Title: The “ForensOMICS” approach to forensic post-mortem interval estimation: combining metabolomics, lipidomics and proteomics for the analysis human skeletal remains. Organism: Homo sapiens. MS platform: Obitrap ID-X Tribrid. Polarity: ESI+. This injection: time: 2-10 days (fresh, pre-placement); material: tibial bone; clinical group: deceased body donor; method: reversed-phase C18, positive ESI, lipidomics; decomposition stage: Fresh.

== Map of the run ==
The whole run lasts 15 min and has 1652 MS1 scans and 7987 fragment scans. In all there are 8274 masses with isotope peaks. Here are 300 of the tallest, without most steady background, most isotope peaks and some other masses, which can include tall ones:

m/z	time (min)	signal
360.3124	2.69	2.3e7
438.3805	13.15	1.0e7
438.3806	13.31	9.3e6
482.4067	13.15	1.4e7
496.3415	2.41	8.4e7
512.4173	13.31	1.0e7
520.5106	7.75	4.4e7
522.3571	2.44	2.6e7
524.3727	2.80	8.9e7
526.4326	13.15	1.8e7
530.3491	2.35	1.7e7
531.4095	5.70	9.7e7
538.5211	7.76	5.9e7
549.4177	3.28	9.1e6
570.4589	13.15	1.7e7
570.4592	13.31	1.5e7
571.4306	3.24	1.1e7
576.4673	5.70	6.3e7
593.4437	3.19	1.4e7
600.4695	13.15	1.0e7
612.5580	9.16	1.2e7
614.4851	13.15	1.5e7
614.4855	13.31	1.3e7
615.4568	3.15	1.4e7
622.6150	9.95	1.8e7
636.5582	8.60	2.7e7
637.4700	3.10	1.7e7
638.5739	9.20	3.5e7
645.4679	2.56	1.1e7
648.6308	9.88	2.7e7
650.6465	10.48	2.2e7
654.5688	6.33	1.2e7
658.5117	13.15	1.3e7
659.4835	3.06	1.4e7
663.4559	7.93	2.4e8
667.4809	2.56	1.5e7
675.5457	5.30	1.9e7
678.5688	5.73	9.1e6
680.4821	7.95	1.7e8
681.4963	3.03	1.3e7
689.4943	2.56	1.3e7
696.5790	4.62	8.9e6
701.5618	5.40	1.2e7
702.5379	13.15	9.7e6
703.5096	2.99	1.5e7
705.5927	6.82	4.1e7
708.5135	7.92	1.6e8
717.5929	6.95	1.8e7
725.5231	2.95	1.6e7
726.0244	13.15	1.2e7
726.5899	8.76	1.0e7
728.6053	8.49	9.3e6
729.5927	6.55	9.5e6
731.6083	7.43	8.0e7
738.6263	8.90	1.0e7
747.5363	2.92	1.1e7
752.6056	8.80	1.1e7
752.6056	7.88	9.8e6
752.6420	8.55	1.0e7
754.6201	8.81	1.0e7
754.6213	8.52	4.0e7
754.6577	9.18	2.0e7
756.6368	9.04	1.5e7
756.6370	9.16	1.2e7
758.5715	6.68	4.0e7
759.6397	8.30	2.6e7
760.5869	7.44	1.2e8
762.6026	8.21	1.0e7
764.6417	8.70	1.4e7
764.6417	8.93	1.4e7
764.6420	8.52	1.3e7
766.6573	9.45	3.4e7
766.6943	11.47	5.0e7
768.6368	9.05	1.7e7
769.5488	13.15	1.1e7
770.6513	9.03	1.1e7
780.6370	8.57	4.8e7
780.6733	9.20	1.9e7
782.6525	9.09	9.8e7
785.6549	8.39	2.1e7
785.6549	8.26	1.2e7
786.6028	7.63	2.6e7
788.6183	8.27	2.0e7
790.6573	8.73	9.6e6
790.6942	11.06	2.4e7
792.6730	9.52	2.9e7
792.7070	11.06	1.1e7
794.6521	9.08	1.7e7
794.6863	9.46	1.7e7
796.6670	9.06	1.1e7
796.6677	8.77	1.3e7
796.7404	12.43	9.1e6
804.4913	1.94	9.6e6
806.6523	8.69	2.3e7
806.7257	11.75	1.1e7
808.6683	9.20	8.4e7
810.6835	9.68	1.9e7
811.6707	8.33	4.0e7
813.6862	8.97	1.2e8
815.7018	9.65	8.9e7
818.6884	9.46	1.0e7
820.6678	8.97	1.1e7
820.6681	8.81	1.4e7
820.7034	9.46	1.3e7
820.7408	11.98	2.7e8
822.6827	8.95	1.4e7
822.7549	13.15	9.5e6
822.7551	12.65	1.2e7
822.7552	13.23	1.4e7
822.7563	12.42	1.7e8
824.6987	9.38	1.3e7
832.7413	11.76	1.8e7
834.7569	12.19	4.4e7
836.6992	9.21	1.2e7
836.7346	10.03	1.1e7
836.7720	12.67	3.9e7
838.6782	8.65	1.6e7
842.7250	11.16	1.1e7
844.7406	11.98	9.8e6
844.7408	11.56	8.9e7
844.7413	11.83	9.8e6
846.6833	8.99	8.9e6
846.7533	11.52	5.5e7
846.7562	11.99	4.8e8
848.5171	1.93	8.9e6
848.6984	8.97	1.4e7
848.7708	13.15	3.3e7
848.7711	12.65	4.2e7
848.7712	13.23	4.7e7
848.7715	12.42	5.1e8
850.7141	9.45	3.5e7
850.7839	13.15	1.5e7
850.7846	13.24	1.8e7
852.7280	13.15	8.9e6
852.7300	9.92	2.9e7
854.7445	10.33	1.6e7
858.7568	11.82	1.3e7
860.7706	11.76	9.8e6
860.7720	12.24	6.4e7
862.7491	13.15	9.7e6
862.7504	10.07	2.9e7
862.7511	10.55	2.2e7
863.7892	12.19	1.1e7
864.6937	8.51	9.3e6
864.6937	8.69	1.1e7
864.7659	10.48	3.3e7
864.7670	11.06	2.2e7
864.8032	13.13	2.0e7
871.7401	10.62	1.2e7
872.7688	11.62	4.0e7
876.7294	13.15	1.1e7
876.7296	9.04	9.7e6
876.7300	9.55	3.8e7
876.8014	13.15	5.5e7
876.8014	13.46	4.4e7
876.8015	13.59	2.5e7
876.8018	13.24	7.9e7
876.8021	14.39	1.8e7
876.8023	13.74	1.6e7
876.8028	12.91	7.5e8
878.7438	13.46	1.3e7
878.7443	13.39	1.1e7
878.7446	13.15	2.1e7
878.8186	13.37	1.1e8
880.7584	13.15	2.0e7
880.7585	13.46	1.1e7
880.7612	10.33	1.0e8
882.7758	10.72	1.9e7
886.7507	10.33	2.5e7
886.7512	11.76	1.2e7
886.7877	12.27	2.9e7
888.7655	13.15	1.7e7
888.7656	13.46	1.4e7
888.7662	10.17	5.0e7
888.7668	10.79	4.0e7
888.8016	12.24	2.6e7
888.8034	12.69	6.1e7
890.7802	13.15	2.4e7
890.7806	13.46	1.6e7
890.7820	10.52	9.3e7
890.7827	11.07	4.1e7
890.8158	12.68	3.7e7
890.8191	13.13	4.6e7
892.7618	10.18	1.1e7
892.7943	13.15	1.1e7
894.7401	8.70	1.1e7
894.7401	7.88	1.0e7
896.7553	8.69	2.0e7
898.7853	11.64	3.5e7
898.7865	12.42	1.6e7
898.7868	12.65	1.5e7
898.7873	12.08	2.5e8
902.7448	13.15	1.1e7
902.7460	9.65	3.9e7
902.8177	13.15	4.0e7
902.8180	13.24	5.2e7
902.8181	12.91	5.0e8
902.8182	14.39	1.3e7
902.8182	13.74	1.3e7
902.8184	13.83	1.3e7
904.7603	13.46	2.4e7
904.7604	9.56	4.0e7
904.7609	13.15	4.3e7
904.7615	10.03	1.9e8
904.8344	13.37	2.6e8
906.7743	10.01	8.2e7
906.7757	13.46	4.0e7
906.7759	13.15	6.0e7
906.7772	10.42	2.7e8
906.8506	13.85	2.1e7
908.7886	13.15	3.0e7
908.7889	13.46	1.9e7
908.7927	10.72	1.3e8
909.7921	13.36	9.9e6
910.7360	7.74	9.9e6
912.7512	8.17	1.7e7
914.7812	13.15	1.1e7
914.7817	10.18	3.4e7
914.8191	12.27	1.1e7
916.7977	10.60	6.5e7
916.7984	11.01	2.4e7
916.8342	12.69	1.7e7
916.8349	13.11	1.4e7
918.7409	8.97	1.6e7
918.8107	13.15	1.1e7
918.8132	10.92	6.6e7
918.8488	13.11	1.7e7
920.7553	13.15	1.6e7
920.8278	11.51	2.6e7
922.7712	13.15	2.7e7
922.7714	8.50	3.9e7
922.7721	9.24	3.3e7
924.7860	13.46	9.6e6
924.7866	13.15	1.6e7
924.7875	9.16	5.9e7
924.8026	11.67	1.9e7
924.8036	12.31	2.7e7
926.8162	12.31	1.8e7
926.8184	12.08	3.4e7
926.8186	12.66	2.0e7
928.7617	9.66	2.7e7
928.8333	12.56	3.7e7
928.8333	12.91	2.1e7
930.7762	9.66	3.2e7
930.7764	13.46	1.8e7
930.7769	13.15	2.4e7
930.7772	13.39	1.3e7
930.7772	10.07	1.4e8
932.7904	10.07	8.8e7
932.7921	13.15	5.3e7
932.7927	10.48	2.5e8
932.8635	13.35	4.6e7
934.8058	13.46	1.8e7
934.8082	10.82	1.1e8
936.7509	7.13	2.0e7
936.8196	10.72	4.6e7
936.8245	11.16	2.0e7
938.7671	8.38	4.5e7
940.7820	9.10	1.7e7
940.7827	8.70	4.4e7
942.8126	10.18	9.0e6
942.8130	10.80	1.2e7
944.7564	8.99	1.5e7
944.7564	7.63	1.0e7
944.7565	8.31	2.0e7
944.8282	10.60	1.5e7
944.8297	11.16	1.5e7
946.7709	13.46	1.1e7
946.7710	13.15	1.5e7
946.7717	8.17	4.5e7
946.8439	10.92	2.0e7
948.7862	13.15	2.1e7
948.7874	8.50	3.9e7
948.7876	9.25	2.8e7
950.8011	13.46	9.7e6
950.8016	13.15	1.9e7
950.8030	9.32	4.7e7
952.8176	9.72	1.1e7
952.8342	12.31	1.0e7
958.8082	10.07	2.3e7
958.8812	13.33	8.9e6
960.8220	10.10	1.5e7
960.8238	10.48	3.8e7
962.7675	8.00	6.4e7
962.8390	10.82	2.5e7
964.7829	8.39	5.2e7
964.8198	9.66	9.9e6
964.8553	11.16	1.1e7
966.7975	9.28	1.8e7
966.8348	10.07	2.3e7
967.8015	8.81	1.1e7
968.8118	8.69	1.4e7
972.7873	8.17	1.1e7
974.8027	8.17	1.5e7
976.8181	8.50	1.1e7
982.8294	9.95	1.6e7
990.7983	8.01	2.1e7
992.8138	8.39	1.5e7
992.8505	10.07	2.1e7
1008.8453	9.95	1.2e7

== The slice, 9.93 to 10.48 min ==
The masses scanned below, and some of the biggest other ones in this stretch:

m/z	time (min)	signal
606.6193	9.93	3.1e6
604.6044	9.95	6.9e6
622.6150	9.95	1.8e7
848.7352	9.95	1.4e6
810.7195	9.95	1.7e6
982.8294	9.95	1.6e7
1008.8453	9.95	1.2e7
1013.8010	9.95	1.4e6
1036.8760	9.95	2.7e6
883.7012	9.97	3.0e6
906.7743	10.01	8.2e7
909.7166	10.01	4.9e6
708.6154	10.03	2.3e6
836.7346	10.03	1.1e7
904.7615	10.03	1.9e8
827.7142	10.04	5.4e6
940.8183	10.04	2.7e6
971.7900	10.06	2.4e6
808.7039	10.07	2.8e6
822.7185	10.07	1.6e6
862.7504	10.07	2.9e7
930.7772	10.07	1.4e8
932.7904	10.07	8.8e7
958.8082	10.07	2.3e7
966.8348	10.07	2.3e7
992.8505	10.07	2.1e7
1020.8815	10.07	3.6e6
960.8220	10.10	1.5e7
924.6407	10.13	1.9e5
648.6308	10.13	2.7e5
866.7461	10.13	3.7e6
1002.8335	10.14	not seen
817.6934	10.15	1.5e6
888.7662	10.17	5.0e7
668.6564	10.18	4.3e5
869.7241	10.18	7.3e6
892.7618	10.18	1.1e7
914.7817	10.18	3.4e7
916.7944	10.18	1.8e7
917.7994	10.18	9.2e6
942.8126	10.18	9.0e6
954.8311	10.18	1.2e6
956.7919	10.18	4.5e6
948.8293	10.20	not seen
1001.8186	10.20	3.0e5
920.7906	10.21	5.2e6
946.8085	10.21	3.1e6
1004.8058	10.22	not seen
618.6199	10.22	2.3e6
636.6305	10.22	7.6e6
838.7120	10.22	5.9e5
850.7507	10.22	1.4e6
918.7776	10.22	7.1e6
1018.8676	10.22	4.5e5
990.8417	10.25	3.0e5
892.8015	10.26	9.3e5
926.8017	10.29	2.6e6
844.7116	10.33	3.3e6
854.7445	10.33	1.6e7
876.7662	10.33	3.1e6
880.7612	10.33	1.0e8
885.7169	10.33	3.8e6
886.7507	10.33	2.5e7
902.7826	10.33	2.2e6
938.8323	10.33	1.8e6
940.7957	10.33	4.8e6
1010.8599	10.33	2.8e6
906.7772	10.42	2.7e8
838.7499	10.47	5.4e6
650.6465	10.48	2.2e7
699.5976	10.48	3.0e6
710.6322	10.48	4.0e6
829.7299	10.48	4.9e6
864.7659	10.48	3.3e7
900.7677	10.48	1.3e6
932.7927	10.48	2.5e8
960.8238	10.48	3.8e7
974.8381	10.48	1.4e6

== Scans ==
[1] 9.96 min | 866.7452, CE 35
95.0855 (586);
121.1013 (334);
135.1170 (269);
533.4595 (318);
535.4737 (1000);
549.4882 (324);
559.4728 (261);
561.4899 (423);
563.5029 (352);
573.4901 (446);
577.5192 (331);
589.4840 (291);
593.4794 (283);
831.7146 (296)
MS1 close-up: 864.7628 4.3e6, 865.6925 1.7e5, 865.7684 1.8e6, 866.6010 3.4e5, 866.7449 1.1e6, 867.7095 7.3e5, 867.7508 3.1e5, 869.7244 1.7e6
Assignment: Best ion formula, uncertain: C52H100NO8+.
Annotated peaks:
  95.0855 C7H11+
  535.4737 C34H63O4+
  549.4882 C35H65O4+
  561.4899 C36H65O4+
  563.5029 C36H67O4+
  577.5192 C37H69O4+
  593.4794 C36H65O6+

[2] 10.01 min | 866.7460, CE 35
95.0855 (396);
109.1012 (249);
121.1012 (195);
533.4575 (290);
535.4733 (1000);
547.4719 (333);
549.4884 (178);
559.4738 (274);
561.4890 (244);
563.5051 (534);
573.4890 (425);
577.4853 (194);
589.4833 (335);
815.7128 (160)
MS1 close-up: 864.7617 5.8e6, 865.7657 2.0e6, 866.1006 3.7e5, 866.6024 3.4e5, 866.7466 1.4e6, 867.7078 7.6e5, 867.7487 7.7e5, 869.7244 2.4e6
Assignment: Best ion formula, uncertain: C52H100NO8+.
Annotated peaks:
  95.0855 C7H11+
  109.1012 C8H13+
  533.4575 C34H61O4+
  535.4733 C34H63O4+
  547.4719 C35H63O4+
  549.4884 C35H65O4+
  561.4890 C36H65O4+
  563.5051 C36H67O4+
  577.4853 C36H65O5+

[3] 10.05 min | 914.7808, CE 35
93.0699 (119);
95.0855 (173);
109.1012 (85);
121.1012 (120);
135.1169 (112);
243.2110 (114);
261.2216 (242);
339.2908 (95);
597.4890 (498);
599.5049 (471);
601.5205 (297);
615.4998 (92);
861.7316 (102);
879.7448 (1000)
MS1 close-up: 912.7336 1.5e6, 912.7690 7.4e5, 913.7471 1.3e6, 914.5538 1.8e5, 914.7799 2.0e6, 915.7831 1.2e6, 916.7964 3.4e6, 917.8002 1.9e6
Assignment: Likely formula C57H100O7 ([M+NH4]+, ion C57H104NO7+). Estimated probability 0.95. Class: Glycerolipids.
Annotated peaks:
  93.0699 C7H9+
  95.0855 C7H11+
  109.1012 C8H13+
  243.2110 C18H27+
  261.2216 C18H29O+
  339.2908 C21H39O3+
  597.4890 C39H65O4+
  599.5049 C39H67O4+
  601.5205 C39H69O4+
  615.4998 C39H67O5+
  861.7316 C57H97O5+ loss of 2 H2O + NH3
  879.7448 C57H99O6+ loss of H2O + NH3

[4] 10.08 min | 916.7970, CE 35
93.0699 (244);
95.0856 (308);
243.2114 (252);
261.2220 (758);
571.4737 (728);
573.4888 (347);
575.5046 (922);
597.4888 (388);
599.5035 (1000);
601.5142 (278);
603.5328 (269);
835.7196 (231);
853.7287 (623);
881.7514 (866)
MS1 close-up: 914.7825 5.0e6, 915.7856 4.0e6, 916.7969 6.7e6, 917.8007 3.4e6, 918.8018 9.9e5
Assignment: Likely formula C57H102O7 ([M+NH4]+, ion C57H106NO7+). Estimated probability 0.87. Class: Glycerolipids.
Annotated peaks:
  93.0699 C7H9+
  95.0856 C7H11+
  243.2114 C18H27+
  261.2220 C18H29O+
  571.4737 C37H63O4+
  573.4888 C37H65O4+
  575.5046 C37H67O4+
  599.5035 C39H67O4+
  603.5328 C39H71O4+
  835.7196 C55H95O5+
  853.7287 C55H97O6+

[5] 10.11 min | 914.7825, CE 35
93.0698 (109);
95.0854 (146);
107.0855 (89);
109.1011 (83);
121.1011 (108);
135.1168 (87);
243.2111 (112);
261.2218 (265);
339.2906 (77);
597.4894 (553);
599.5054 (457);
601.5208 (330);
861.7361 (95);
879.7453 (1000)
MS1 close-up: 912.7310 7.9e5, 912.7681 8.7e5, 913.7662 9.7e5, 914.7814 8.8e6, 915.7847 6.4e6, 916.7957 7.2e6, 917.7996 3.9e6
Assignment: Likely formula C57H100O7 ([M+NH4]+, ion C57H104NO7+). Estimated probability 0.96. Class: Glycerolipids.
Annotated peaks:
  93.0698 C7H9+
  95.0854 C7H11+
  107.0855 C8H11+
  109.1011 C8H13+
  243.2111 C18H27+
  261.2218 C18H29O+
  339.2906 C21H39O3+
  597.4894 C39H65O4+
  599.5054 C39H67O4+
  601.5208 C39H69O4+
  861.7361 C57H97O5+ loss of 2 H2O + NH3
  879.7453 C57H99O6+ loss of H2O + NH3

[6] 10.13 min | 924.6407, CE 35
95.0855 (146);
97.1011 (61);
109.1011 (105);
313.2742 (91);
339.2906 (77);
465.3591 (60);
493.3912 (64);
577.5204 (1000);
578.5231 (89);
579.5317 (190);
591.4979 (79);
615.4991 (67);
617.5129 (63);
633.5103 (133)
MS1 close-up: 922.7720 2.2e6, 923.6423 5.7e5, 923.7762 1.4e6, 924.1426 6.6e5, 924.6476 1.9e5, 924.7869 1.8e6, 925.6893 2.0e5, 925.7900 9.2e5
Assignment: Low-mass fragments fit 109.1011 C8H13+, 97.1011 C7H13+, 95.0855 C7H11+. No formula scored well. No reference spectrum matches. The spectrum may be mixed.

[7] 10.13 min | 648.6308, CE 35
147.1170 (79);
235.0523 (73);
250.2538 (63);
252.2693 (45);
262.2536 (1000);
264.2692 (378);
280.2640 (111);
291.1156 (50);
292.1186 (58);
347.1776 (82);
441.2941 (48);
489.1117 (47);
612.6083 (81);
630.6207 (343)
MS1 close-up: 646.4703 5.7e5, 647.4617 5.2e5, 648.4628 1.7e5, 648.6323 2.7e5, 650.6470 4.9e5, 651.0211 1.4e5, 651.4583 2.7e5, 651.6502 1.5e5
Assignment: Level 3: Cer 42:2;O2 | C42H81NO3 | [M+H]+.
Annotated peaks:
  147.1170 C11H15+
  250.2538 C17H32N+
  252.2693 C17H34N+
  262.2536 C18H32N+
  264.2692 C18H34N+
  280.2640 C18H34NO+
  612.6083 C42H78NO+ loss of 2 H2O
  630.6207 C42H80NO2+ loss of H2O

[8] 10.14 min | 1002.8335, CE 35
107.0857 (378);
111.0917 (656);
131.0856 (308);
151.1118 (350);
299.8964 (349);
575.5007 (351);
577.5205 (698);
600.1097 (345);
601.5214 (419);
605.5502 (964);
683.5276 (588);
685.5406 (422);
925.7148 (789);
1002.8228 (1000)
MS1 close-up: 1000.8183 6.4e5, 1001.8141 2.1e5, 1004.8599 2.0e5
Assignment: Low-mass fragments fit 151.1118 C10H15O+, 131.0856 C10H11+, 111.0917 C6H11N2+, 107.0857 C8H11+. No formula scored well. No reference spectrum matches.

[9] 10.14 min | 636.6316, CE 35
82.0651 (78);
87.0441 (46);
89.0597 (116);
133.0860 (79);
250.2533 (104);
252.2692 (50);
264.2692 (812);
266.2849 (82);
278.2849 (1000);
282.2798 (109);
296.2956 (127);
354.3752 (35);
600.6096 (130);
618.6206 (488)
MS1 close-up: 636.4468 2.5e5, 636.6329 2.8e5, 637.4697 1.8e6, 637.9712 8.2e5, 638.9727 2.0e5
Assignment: [M+H]+ of Cer 41:1;O2, C41H81NO3 (rule-based lipid annotation).
Annotated peaks:
  82.0651 C5H8N+
  87.0441 C4H7O2+
  250.2533 C17H32N+
  252.2692 C17H34N+
  264.2692 C18H34N+
  266.2849 C18H36N+
  278.2849 C19H36N+
  282.2798 C18H36NO+
  296.2956 C19H38NO+
  600.6096 C41H78NO+ loss of 2 H2O
  618.6206 C41H80NO2+ loss of H2O

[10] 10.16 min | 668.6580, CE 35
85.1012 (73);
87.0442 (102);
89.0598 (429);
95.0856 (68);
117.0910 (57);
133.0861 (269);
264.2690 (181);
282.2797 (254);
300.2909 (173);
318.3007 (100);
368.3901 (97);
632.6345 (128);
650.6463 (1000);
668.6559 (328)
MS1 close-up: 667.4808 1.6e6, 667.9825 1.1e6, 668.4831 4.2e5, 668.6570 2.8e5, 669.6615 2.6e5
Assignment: A weak lead: Cer 42:0;O3, C42H85NO4, [M+H]+. Estimated probability 0.56. The spectrum may be mixed.
Annotated peaks:
  85.1012 C6H13+
  87.0442 C4H7O2+
  95.0856 C7H11+
  117.0910 C6H13O2+
  264.2690 C18H34N+
  282.2797 C18H36NO+
  300.2909 C18H38NO2+
  318.3007 C18H40NO3+
  368.3901 C24H50NO+
  632.6345 C42H82NO2+ loss of 2 H2O
  650.6463 C42H84NO3+ loss of H2O
  668.6559 C42H86NO4+ precursor

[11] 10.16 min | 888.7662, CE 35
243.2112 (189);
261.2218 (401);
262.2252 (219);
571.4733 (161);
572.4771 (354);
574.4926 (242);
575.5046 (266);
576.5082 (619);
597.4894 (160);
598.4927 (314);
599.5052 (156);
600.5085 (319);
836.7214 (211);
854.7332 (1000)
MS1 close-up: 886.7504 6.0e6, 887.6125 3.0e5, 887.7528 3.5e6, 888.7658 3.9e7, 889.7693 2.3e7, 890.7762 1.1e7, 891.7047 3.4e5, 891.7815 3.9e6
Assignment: Best ion formula, uncertain: C55H102NO7+.
Annotated peaks:
  243.2112 C18H27+
  261.2218 C18H29O+
  571.4733 C37H63O4+
  575.5046 C37H67O4+
  599.5052 C39H67O4+
  854.7332 C55H98O6+•

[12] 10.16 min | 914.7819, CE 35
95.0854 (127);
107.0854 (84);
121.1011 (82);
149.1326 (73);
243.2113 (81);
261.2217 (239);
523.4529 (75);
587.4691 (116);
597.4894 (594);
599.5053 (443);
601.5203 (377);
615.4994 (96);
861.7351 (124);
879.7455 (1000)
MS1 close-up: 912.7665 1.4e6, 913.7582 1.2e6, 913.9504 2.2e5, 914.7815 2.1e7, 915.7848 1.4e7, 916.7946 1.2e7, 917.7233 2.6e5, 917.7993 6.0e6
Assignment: Likely formula C57H100O7 ([M+NH4]+, ion C57H104NO7+). Estimated probability 0.96.
Annotated peaks:
  95.0854 C7H11+
  107.0854 C8H11+
  149.1326 C11H17+
  243.2113 C18H27+
  261.2217 C18H29O+
  523.4529 C36H59O2+
  587.4691 C37H63O5+
  597.4894 C39H65O4+
  599.5053 C39H67O4+
  601.5203 C39H69O4+
  615.4994 C39H67O5+
  861.7351 C57H97O5+ loss of 2 H2O + NH3
  879.7455 C57H99O6+ loss of H2O + NH3

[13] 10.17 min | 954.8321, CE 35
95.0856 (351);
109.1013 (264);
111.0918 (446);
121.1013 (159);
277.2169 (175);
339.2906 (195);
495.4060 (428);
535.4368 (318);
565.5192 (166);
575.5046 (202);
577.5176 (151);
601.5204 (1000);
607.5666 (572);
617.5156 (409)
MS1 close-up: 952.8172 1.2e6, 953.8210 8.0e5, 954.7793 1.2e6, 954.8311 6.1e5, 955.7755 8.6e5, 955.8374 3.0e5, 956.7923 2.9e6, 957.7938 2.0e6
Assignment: Low-mass fragments fit 111.0918 C6H11N2+, 109.1013 C8H13+, 95.0856 C7H11+. No formula scored well. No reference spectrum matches. The spectrum may be mixed.

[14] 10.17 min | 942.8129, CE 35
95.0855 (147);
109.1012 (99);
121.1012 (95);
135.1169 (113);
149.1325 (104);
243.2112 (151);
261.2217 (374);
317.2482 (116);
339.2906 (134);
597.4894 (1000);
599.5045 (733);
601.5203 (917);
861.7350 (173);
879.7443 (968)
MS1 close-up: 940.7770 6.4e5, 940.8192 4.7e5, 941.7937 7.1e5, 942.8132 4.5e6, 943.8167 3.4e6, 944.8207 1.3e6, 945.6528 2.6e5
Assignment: Likely formula C59H104O7 ([M+NH4]+, ion C59H108NO7+). Estimated probability 0.82.
Annotated peaks:
  95.0855 C7H11+
  109.1012 C8H13+
  149.1325 C11H17+
  243.2112 C18H27+
  261.2217 C18H29O+
  317.2482 C21H33O2+
  339.2906 C21H39O3+
  597.4894 C39H65O4+
  599.5045 C39H67O4+
  601.5203 C39H69O4+
  861.7350 C57H97O5+
  879.7443 C57H99O6+

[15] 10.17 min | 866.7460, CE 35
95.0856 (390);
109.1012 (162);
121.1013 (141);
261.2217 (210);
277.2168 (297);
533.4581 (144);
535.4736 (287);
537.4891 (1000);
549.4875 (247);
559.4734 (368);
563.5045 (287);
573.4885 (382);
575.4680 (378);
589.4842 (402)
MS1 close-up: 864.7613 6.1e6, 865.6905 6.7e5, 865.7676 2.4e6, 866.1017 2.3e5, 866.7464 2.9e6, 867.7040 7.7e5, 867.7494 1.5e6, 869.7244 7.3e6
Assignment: Best ion formula, uncertain: C52H100NO8+.
Annotated peaks:
  95.0856 C7H11+
  109.1012 C8H13+
  261.2217 C18H29O+
  277.2168 C18H29O2+
  533.4581 C34H61O4+
  535.4736 C34H63O4+
  537.4891 C34H65O4+
  549.4875 C35H65O4+
  563.5045 C36H67O4+

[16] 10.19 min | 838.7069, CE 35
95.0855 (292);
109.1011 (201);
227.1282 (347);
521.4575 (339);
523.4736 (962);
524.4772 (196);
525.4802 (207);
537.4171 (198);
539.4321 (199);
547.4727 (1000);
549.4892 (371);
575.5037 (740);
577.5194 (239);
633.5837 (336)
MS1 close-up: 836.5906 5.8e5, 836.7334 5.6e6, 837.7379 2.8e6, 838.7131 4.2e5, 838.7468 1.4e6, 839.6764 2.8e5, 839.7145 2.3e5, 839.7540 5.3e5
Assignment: Low-mass fragments fit 109.1011 C8H13+, 95.0855 C7H11+. No formula scored well. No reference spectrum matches. The spectrum may be mixed.

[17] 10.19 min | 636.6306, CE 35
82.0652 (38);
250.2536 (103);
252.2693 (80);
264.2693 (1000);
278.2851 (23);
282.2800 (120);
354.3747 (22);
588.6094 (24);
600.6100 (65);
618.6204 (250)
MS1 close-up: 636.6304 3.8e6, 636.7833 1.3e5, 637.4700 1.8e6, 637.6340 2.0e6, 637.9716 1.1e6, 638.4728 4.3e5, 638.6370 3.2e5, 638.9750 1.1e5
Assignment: [M+H]+ of Cer 18:1;O2/23:0, C41H81NO3 (rule-based lipid annotation).
Annotated peaks:
  250.2536 C17H32N+
  252.2693 C17H34N+
  264.2693 C18H34N+
  282.2800 C18H36NO+
  600.6100 C41H78NO+ loss of 2 H2O
  618.6204 C41H80NO2+ loss of H2O

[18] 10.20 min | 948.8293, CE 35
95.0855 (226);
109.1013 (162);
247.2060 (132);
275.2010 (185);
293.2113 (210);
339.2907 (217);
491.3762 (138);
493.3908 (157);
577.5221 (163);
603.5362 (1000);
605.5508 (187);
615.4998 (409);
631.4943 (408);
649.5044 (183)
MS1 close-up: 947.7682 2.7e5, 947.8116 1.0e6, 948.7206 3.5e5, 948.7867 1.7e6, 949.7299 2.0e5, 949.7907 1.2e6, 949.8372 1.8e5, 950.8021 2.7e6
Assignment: Low-mass fragments fit 109.1013 C8H13+, 95.0855 C7H11+. No formula scored well. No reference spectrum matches.

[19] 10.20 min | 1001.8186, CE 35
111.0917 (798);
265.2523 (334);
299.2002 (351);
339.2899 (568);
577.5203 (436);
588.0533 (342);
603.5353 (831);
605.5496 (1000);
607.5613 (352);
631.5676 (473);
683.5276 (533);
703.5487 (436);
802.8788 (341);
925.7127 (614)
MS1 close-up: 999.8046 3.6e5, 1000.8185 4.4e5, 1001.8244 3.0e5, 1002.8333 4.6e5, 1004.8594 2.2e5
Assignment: Low-mass fragments fit 111.0917 C6H11N2+. No formula scored well. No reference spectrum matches.

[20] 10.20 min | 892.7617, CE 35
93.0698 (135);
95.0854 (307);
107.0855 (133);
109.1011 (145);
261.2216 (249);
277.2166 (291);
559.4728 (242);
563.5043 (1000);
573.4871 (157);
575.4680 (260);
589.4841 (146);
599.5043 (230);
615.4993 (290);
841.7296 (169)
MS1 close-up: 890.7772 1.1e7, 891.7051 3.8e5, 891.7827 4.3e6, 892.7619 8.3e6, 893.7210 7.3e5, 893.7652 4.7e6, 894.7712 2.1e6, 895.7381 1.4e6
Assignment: Likely formula C54H98O8 ([M+NH4]+, ion C54H102NO8+). Estimated probability 0.88. Class: Glycerolipids.
Annotated peaks:
  93.0698 C7H9+
  95.0854 C7H11+
  107.0855 C8H11+
  109.1011 C8H13+
  261.2216 C18H29O+
  277.2166 C18H29O2+
  559.4728 C36H63O4+
  563.5043 C36H67O4+
  573.4871 C37H65O4+
  575.4680 C36H63O5+
  589.4841 C37H65O5+

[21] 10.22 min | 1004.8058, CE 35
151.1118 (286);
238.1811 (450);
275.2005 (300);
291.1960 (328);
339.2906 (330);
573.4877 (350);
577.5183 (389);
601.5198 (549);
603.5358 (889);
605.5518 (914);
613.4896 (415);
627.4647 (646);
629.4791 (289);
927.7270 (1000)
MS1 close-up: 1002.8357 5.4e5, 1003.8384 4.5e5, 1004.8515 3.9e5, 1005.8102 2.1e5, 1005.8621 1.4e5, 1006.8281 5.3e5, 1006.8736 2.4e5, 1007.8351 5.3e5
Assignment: Low-mass fragments fit 151.1118 C10H15O+. No formula scored well. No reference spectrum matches.

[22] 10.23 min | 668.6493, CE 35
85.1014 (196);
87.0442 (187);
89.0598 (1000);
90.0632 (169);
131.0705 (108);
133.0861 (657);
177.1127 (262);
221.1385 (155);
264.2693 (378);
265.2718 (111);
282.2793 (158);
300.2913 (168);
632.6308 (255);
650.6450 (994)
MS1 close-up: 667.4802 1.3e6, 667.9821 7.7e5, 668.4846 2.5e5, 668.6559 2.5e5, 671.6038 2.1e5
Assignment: A weak lead: Cer 42:1;O3, C42H83NO4, [M+H]+. The selected precursor is its M+2 isotope peak. Estimated probability 0.60. The spectrum may be mixed.

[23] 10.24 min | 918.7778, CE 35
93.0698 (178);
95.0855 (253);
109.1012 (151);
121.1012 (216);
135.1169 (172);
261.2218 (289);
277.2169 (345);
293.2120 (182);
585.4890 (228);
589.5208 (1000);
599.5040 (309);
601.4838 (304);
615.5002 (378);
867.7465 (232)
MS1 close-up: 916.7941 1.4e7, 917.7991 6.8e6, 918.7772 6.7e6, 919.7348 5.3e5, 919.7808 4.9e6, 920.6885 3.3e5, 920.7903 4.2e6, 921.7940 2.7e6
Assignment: Best ion formula, uncertain: C56H104NO8+.
Annotated peaks:
  93.0698 C7H9+
  95.0855 C7H11+
  109.1012 C8H13+
  261.2218 C18H29O+
  277.2169 C18H29O2+
  293.2120 C18H29O3+
  585.4890 C38H65O4+
  589.5208 C38H69O4+
  599.5040 C39H67O4+
  601.4838 C38H65O5+
  615.5002 C39H67O5+

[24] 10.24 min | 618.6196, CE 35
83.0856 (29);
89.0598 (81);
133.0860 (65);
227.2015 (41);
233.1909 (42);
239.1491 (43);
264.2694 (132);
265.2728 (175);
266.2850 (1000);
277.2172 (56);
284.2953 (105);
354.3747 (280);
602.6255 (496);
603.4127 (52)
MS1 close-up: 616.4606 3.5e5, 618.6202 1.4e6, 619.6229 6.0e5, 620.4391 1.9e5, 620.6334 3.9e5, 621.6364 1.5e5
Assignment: Comes out with scan 17, whose fragments include this mass, so it may be a piece formed before the scan. From this scan alone: Best ion formula, uncertain: C41H80NO2+. Estimated probability 0.59.
Annotated peaks:
  227.2015 C14H27O2+
  233.1909 C16H25O+
  264.2694 C18H34N+
  266.2850 C18H36N+
  277.2172 C18H29O2+
  284.2953 C18H38NO+
  354.3747 C23H48NO+

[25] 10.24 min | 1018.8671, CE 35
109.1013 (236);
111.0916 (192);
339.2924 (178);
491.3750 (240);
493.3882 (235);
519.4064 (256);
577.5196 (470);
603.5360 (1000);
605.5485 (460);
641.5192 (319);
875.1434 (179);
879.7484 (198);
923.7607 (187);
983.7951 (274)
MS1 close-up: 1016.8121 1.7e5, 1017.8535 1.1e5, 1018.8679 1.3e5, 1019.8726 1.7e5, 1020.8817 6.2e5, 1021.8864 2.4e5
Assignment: Low-mass fragments fit 111.0916 C6H11N2+, 109.1013 C8H13+. No formula scored well. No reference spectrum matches.

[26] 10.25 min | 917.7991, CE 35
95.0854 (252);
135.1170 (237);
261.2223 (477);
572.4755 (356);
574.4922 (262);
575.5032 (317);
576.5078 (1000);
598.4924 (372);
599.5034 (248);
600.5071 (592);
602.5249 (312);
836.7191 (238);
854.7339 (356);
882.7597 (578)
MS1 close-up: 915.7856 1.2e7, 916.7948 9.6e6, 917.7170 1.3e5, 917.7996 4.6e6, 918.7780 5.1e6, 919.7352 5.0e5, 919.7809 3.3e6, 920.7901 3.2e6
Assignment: Best ion formula, uncertain: C57H106NO7+. The selected precursor is its M+1 isotope peak.

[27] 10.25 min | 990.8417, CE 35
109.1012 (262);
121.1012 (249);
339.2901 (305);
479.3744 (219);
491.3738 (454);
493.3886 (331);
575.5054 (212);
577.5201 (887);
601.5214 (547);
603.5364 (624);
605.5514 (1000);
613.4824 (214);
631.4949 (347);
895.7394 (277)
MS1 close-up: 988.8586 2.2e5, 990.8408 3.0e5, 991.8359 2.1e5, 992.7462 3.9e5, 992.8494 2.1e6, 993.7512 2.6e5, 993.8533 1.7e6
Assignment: Low-mass fragments fit 109.1012 C8H13+. No formula scored well. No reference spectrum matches.

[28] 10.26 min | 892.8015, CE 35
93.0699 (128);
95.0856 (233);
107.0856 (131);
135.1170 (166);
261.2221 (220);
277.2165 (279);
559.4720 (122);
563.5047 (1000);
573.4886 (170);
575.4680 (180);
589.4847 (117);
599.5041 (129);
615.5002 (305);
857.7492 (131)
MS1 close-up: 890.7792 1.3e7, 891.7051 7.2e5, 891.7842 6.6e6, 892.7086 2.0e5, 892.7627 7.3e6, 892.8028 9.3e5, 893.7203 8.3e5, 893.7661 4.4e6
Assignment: Likely formula C55H102O7 ([M+NH4]+, ion C55H106NO7+). Estimated probability 0.80. The spectrum may be mixed.
Annotated peaks:
  93.0699 C7H9+
  95.0856 C7H11+
  107.0856 C8H11+
  261.2221 C18H29O+
  277.2165 C18H29O2+
  563.5047 C36H67O4+

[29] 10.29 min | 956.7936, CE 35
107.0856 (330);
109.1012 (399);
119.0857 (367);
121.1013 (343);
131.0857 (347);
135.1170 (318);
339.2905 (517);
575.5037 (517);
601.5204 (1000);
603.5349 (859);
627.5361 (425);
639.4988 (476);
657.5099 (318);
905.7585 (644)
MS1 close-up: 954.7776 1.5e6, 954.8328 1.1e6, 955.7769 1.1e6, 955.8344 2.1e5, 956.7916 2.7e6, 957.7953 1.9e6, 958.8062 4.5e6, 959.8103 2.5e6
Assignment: Best ion formula, uncertain: C59H106NO8+. Estimated probability 0.73.
Annotated peaks:
  107.0856 C8H11+
  109.1012 C8H13+
  119.0857 C9H11+
  131.0857 C10H11+
  339.2905 C21H39O3+
  575.5037 C37H67O4+
  601.5204 C39H69O4+
  603.5349 C39H71O4+
  627.5361 C41H71O4+
  639.4988 C41H67O5+
  657.5099 C41H69O6+

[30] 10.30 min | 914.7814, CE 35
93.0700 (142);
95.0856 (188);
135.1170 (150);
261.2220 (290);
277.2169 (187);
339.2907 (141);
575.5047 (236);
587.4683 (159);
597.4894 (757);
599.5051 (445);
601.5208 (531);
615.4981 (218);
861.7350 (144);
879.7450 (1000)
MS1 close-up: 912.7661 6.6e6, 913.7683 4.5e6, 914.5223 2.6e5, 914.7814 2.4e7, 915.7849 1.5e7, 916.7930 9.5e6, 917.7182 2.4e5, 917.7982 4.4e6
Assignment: Likely formula C57H100O7 ([M+NH4]+, ion C57H104NO7+). Estimated probability 0.96. Class: Glycerolipids.
Annotated peaks:
  93.0700 C7H9+
  95.0856 C7H11+
  261.2220 C18H29O+
  277.2169 C18H29O2+
  339.2907 C21H39O3+
  575.5047 C37H67O4+
  587.4683 C37H63O5+
  597.4894 C39H65O4+
  599.5051 C39H67O4+
  601.5208 C39H69O4+
  615.4981 C39H67O5+
  861.7350 C57H97O5+ loss of 2 H2O + NH3
  879.7450 C57H99O6+ loss of H2O + NH3

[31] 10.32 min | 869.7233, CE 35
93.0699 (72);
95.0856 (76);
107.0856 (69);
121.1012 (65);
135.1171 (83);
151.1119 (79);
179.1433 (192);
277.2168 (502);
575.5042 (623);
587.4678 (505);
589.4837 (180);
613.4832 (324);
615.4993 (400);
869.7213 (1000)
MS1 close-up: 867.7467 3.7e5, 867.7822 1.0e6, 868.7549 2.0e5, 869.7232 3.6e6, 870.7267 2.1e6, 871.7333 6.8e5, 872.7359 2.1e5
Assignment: Best ion formula, uncertain: C53H98NaO7+.
Annotated peaks:
  93.0699 C7H9+
  95.0856 C7H11+
  107.0856 C8H11+
  151.1119 C10H15O+
  179.1433 C12H19O+
  277.2168 C18H29O2+
  575.5042 C37H67O4+
  587.4678 C37H63O5+
  589.4837 C37H65O5+
  613.4832 C37H66NaO5+
  615.4993 C39H67O5+
  869.7213 C53H98NaO7+ precursor

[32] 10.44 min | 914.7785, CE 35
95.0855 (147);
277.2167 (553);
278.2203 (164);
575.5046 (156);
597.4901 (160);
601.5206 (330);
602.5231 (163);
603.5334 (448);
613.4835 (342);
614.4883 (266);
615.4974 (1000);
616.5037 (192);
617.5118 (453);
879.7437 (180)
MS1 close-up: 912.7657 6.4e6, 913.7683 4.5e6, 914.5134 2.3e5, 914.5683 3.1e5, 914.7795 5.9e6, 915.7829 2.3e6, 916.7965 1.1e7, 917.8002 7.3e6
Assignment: Best ion formula, uncertain: C57H104NO7+.
Annotated peaks:
  95.0855 C7H11+
  277.2167 C18H29O2+
  575.5046 C37H67O4+
  597.4901 C39H65O4+
  601.5206 C39H69O4+
  603.5334 C39H71O4+
  613.4835 C39H65O5+
  614.4883 C39H66O5+•
  615.4974 C39H67O5+
  617.5118 C39H69O5+
  879.7437 C57H99O6+ loss of H2O + NH3

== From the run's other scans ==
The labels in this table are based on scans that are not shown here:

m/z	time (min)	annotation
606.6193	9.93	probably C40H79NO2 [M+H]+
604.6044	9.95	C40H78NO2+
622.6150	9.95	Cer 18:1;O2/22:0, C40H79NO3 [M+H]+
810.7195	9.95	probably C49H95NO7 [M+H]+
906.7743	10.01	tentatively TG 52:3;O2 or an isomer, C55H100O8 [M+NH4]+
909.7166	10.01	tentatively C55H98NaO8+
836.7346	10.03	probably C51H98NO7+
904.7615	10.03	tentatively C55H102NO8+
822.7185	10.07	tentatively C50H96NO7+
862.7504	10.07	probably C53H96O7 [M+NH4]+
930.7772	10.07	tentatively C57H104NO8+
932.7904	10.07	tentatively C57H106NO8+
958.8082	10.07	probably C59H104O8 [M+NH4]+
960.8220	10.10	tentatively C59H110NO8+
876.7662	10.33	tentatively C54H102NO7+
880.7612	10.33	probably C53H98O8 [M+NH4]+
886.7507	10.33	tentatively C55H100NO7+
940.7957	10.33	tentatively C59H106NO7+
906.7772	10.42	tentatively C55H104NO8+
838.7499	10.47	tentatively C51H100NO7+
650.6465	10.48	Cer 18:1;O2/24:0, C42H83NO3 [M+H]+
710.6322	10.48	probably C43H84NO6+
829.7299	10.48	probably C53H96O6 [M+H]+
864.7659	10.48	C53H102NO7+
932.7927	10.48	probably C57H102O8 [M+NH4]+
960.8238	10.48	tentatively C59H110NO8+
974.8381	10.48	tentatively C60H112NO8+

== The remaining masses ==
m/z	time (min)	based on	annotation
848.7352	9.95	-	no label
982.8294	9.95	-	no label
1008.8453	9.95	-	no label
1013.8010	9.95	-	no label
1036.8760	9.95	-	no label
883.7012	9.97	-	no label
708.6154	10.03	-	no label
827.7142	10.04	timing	probably [M+H-H2O]+ of the molecule that gives 862.7504 (C53H96O7)
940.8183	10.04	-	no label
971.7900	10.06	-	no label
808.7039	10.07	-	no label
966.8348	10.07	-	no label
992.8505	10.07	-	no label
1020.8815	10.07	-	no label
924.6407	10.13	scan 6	no label
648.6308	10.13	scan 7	Cer 42:2;O2, C42H81NO3 [M+H]+
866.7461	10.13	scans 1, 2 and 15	tentatively C52H100NO8+
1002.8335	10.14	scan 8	no label
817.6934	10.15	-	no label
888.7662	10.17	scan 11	tentatively C55H102NO7+
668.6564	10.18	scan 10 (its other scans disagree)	tentatively Cer 42:0;O3, C42H85NO4 [M+H]+ (the spectrum may be mixed)
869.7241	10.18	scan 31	tentatively C53H98NaO7+
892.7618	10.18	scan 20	probably C54H98O8 [M+NH4]+
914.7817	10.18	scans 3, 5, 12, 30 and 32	probably C57H100O7 [M+NH4]+
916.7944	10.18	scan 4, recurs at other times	probably C57H102O7 [M+NH4]+ (perhaps background, or a peak's tail)
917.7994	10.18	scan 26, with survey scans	probably an isotope peak of 916.7944
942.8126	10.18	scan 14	probably C59H104O7 [M+NH4]+
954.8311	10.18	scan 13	no label
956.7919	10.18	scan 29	tentatively C59H106NO8+
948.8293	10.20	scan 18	no label
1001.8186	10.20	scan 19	no label
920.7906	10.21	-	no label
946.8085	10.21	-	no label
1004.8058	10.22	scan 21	no label
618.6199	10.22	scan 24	tentatively C41H80NO2+
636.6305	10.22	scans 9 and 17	Cer 41:1;O2, C41H81NO3 [M+H]+
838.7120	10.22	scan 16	no label
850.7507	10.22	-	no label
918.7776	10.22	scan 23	tentatively C56H104NO8+
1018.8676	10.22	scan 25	no label
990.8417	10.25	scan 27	no label
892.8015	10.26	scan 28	probably C55H102O7 [M+NH4]+ (the spectrum may be mixed)
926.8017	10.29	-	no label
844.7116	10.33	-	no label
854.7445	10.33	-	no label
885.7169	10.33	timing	probably [M+Na]+ of the molecule that gives 880.7612 (C53H98O8)
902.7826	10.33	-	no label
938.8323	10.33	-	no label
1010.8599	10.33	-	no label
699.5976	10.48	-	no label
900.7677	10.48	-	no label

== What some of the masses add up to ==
- At 10.07 min, 2 masses probably come from one molecule, C53H96O7: 862.7504 [M+NH4]+ and 827.7142 [M+H-H2O]+.
- At 10.33 min, 2 masses probably come from one molecule, C53H98O8: 880.7612 [M+NH4]+ and 885.7169 [M+Na]+.